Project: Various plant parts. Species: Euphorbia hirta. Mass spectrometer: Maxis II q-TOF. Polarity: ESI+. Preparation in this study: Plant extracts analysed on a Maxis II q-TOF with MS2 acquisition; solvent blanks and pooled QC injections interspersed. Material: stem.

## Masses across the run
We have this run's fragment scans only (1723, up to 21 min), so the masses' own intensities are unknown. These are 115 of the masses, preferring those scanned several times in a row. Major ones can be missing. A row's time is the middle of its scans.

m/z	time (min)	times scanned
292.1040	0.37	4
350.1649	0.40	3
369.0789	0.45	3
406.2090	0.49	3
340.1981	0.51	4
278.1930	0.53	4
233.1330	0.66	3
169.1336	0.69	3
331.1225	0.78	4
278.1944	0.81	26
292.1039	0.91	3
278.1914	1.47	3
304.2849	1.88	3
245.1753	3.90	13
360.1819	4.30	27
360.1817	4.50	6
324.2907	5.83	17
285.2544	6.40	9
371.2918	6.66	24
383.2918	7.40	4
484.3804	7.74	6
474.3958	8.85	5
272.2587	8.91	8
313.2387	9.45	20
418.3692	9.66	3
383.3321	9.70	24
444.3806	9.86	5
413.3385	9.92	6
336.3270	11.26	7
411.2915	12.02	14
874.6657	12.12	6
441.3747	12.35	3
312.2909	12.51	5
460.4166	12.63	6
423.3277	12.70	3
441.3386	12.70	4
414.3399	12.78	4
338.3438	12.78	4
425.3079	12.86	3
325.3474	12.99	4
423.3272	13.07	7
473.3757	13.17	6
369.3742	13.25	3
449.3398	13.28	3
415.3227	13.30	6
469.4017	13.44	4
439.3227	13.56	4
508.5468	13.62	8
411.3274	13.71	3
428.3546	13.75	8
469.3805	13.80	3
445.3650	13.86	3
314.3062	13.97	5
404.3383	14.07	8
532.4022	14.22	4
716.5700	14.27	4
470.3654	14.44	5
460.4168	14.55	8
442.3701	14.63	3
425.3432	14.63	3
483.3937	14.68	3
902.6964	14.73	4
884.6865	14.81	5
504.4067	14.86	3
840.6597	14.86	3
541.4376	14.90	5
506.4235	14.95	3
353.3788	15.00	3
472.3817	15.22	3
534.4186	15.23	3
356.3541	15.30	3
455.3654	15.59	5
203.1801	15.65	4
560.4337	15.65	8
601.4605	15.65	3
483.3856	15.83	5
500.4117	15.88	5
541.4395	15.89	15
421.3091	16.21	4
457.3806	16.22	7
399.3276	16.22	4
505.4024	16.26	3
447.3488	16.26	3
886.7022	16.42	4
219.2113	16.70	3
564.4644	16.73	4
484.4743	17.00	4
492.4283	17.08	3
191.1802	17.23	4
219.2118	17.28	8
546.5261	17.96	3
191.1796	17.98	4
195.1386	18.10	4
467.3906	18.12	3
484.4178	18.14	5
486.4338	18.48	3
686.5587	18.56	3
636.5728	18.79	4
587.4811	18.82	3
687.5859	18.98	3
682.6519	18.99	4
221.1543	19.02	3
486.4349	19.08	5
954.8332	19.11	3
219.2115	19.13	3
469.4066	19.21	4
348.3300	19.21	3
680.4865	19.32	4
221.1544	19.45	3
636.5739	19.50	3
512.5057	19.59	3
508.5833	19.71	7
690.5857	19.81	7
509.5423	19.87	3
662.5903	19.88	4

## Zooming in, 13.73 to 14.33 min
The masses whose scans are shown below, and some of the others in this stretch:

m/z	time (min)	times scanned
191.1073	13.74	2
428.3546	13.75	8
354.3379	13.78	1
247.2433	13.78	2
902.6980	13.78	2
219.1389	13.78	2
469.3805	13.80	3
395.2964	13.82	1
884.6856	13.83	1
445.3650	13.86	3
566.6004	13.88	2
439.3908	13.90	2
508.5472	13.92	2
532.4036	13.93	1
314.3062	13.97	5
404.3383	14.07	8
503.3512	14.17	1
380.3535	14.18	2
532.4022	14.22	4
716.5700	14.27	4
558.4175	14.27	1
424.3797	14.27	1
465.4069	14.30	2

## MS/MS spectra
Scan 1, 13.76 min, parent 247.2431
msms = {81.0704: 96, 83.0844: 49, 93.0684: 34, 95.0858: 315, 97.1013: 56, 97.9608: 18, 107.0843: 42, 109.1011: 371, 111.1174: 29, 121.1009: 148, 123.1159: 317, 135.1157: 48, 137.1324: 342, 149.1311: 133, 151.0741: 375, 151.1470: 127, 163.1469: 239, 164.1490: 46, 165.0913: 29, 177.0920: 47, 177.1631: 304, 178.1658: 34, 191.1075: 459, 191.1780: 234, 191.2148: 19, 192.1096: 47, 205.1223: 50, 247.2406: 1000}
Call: Losses from the precursor: C4H8 to 191.1780. Ion formula probably C18H31+. Estimated probability 0.78.

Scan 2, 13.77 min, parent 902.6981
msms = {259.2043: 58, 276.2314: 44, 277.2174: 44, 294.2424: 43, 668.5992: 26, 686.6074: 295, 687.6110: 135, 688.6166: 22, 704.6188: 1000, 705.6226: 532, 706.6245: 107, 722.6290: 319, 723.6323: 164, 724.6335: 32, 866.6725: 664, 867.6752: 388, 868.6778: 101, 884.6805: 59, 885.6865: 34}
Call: Losses from the precursor: 2 H2O to 866.6725, C6H12O6 to 722.6290.

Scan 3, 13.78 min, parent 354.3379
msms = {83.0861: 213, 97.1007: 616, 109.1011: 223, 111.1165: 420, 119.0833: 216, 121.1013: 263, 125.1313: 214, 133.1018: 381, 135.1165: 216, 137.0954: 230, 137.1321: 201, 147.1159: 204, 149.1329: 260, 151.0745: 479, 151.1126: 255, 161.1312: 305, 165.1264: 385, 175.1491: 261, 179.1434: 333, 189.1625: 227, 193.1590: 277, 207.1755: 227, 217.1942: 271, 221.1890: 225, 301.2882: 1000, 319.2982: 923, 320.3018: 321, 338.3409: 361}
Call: Losses from the precursor: H2O + NH3 to 319.2982. Fragments with one fitting formula: 125.1313 C9H17+, 111.1165 C8H15+, 109.1011 C8H13+, 97.1007 C7H13+, 83.0861 C6H11+. Ranked ion formulas (unconfirmed): C22H44NO2+ 0.78. The first would be C22H43NO2 as [M+H]+.

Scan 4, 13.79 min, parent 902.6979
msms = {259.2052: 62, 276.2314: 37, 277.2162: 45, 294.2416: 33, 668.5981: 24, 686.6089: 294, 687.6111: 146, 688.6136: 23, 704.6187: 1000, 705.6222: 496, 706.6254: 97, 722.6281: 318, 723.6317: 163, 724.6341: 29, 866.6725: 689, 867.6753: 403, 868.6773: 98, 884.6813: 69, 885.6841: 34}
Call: Losses from the precursor: 2 H2O to 866.6725, C6H12O6 to 722.6281.

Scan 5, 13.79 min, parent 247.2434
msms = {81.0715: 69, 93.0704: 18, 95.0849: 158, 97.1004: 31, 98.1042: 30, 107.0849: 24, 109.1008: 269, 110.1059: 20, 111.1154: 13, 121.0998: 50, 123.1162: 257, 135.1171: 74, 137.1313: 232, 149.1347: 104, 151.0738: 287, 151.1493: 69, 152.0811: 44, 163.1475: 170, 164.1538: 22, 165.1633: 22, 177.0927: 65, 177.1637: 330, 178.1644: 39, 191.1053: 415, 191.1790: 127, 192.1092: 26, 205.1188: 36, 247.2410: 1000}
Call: Losses from the precursor: C4H8 to 191.1790. Ion formula probably C18H31+. Estimated probability 0.78.

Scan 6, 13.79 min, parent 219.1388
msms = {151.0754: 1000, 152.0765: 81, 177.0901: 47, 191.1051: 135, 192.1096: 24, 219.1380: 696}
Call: Composition C14H19O2+; not identified further. Estimated probability 0.99. Likely class: Benzopyrans.
Possible structures (probability):
  Cc1cc2c(c(C)c1O)CCC1(CCC1)O2 as [M+H]+, p=12%
  2-(2-hydroxyethyl)-2,5,8-trimethyl-3,4-dihydrochromen-6-ol, Cc1cc(O)c(C)c2c1OC(C)(CCO)CC2 as [M+H-H2O]+, p=11%
  2-(2-hydroxyethyl)-2,5,7-trimethyl-3,4-dihydrochromen-6-ol, Cc1cc2c(c(C)c1O)CCC(C)(CCO)O2 as [M+H-H2O]+, p=6%
  Cc1c(O)cc2c(c1C)OC1(CCC1)CC2 as [M+H]+, p=5%
  2-(2-hydroxyethyl)-2,7,8-trimethyl-3,4-dihydrochromen-6-ol, Cc1c(O)cc2c(c1C)OC(C)(CCO)CC2 as [M+H-H2O]+, p=3%
  none of these, p=63%

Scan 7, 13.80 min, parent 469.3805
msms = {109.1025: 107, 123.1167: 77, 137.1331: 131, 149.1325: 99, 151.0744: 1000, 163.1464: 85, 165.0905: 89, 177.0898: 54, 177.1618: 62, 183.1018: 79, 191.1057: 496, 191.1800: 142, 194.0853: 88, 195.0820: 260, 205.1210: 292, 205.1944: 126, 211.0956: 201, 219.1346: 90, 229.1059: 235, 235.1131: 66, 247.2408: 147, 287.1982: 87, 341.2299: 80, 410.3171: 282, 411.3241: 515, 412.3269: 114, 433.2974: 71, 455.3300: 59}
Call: Ion formula probably C30H49N2O2+. This ion alone may not settle the call. Estimated probability 0.67.

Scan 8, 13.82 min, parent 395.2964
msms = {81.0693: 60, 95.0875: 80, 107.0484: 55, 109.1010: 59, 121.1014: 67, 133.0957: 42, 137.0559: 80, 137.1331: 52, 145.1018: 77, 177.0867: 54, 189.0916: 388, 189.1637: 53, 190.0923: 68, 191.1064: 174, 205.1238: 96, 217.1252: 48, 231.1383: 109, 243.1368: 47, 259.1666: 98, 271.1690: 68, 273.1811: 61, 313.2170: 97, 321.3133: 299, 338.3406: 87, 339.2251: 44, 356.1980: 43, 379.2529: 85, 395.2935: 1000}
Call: Peaks explained: 271.1690 C18H23O2+, 231.1383 C15H19O2+, 191.1064 C12H15O2+, 109.1010 C8H13+, 107.0484 C7H7O+, 81.0693 C6H9+. Ion formula probably C27H39O2+.

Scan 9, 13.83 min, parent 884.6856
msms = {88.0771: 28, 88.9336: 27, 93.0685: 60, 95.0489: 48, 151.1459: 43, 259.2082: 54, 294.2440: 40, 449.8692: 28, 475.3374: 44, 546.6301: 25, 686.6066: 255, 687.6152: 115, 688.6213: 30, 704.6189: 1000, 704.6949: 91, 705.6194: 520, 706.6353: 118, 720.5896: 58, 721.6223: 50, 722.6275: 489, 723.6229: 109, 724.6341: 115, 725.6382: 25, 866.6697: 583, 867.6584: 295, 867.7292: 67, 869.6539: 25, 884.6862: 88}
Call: Losses from the precursor: H2O to 866.6697, C6H10O5 to 722.6275, C6H12O6 to 704.6189.

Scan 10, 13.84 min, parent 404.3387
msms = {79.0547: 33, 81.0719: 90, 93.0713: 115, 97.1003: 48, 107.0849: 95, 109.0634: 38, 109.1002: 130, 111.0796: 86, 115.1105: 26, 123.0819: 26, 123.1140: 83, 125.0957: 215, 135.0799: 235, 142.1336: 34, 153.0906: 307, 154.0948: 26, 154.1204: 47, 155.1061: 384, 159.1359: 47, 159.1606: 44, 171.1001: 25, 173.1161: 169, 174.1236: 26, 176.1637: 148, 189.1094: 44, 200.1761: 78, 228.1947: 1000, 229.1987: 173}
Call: Ion formula probably C22H46NO5+. Estimated probability 0.51.

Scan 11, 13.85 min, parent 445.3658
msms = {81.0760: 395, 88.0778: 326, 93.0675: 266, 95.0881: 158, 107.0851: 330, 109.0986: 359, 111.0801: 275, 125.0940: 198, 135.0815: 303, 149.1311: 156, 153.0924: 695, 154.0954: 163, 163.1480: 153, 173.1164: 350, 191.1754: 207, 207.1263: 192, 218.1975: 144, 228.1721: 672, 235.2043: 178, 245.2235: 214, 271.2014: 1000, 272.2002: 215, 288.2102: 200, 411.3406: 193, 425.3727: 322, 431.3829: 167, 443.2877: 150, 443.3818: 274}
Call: Fragments with one fitting formula: 163.1480 C12H19+, 111.0801 C7H11O+, 107.0851 C8H11+.

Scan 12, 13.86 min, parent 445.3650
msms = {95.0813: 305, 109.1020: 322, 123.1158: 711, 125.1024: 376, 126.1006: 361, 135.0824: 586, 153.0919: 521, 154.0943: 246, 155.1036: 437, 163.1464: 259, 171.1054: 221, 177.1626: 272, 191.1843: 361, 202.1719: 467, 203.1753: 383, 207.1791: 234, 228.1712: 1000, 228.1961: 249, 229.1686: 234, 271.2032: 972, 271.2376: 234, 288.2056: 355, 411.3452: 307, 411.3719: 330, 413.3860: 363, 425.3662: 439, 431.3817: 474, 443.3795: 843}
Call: Unassigned.

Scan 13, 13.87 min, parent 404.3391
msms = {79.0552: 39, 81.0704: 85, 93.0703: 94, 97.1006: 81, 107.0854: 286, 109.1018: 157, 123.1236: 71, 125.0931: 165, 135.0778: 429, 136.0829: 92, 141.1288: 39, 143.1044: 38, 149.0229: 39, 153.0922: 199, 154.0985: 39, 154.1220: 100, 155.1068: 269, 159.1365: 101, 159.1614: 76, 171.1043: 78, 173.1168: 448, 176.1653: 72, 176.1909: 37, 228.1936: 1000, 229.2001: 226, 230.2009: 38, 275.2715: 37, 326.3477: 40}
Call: Fragments with one fitting formula: 173.1168 C9H17O3+, 155.1068 C9H15O2+, 107.0854 C8H11+, 93.0703 C7H9+, 81.0704 C6H9+.

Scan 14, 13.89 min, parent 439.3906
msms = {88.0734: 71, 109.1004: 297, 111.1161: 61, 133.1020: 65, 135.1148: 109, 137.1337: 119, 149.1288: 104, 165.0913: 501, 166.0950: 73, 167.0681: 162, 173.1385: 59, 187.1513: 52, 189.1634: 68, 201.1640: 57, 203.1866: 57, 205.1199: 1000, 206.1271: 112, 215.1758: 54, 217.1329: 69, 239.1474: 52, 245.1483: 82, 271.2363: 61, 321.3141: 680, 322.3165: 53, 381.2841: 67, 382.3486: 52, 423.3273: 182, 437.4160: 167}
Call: Fragments with one fitting formula: 173.1385 C7H17N4O+, 165.0913 C10H13O2+, 111.1161 C8H15+, 109.1004 C8H13+.

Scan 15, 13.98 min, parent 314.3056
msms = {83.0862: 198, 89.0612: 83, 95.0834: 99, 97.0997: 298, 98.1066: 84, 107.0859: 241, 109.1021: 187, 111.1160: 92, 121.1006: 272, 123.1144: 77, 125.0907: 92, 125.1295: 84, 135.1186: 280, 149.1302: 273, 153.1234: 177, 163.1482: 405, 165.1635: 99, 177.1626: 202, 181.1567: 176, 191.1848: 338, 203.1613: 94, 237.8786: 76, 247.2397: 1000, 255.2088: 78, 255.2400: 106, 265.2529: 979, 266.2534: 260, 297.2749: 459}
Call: Composition C19H40NO2+; not identified further. This scan alone may not settle the call.

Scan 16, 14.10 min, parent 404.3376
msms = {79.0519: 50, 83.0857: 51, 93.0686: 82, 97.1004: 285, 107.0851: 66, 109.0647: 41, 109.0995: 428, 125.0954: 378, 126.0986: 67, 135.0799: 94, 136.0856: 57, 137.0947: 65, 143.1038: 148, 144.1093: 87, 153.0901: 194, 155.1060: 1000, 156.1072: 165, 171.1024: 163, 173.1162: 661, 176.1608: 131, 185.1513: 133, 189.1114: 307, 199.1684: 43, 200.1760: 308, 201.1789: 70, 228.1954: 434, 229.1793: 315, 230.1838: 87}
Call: Ion formula probably C22H46NO5+. Estimated probability 0.63.

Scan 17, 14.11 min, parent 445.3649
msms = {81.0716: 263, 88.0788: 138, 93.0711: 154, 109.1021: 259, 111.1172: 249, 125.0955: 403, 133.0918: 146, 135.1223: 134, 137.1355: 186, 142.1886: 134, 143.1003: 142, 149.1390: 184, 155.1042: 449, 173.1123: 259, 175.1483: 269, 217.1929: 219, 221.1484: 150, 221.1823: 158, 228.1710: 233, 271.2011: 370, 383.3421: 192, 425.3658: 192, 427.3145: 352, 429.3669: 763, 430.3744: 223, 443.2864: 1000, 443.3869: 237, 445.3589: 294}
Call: Fragments with one fitting formula: 111.1172 C8H15+.

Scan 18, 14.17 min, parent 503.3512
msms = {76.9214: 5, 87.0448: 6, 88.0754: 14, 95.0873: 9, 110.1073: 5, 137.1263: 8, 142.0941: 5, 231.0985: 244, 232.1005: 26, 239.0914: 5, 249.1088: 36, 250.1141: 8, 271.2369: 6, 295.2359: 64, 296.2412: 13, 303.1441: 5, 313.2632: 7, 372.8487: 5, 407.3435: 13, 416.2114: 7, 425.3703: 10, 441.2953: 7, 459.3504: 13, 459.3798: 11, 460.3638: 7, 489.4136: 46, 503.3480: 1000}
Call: Likely formula C32H48O3 ([M+Na]+, ion C32H48NaO3+). This ion alone may not settle the call. Estimated probability 0.82.

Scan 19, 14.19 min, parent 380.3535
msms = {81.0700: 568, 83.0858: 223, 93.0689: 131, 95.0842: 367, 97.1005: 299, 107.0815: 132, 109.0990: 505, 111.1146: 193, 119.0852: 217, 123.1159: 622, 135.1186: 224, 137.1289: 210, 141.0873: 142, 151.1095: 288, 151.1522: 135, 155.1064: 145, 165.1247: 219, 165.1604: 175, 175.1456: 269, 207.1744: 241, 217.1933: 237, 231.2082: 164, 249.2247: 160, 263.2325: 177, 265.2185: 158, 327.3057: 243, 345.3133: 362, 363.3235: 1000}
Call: Losses from the precursor: NH3 to 363.3235, H2O + NH3 to 345.3133. Assigned ions: 363.3235 C24H43O2+, 345.3133 C24H41O+, 95.0842 C7H11+, 81.0700 C6H9+. Composition C24H46NO2+; not identified further.

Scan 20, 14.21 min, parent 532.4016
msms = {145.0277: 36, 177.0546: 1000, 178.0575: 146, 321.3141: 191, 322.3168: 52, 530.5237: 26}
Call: Assigned product ions: 321.3141 C22H41O+, 177.0546 C10H9O3+. Likely formula C32H50O5 ([M+NH4]+, ion C32H54NO5+). Estimated probability 0.90.

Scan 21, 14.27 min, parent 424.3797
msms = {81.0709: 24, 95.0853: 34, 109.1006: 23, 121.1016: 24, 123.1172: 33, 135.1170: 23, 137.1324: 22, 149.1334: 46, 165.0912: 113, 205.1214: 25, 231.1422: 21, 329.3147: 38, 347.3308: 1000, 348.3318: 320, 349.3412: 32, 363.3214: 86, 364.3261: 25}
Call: Fragments: 347.3308 C24H43O+, 165.0912 C10H13O2+. Ion formula probably C26H50NO3+. Estimated probability 0.81.

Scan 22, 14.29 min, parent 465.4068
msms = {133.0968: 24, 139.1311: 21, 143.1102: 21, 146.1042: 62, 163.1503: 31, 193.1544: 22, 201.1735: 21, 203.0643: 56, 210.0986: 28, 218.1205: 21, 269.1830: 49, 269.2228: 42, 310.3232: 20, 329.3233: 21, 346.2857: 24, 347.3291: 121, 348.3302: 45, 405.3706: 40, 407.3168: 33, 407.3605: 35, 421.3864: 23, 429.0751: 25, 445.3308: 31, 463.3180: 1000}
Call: Ion formula probably C28H53N2O3+. This ion alone may not settle the call. Some main peaks are unassigned, so the spectrum may be mixed.

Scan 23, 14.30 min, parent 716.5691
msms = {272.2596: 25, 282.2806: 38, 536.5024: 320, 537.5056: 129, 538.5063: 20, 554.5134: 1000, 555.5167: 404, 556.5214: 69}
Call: Lipid HexCer 34:0;O4 (C40H79NO10, [M+H-H2O]+); chains and positions are not fixed. Estimated probability 0.97.

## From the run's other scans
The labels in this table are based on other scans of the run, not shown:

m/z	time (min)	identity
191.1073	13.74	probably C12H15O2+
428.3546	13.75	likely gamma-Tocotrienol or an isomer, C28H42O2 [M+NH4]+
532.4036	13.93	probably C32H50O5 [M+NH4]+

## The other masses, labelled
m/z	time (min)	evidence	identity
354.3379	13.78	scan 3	not assigned
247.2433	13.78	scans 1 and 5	tentatively C18H31+
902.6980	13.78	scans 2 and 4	not assigned
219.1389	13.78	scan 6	C14H19O2+
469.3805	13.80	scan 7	tentatively C30H49N2O2+
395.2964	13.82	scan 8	tentatively C27H39O2+
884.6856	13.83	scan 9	not assigned
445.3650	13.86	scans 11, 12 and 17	not assigned
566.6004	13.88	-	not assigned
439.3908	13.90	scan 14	not assigned
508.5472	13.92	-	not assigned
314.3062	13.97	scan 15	probably C19H40NO2+
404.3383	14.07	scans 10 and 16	tentatively C22H46NO5+
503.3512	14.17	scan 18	probably C32H48O3 [M+Na]+
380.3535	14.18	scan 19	probably C24H46NO2+
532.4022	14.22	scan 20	probably C32H50O5 [M+NH4]+
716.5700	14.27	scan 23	HexCer 34:0;O4, C40H79NO10 [M+H-H2O]+
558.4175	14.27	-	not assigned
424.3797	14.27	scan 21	tentatively C26H50NO3+
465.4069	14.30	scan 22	tentatively C28H53N2O3+ (the spectrum may be mixed)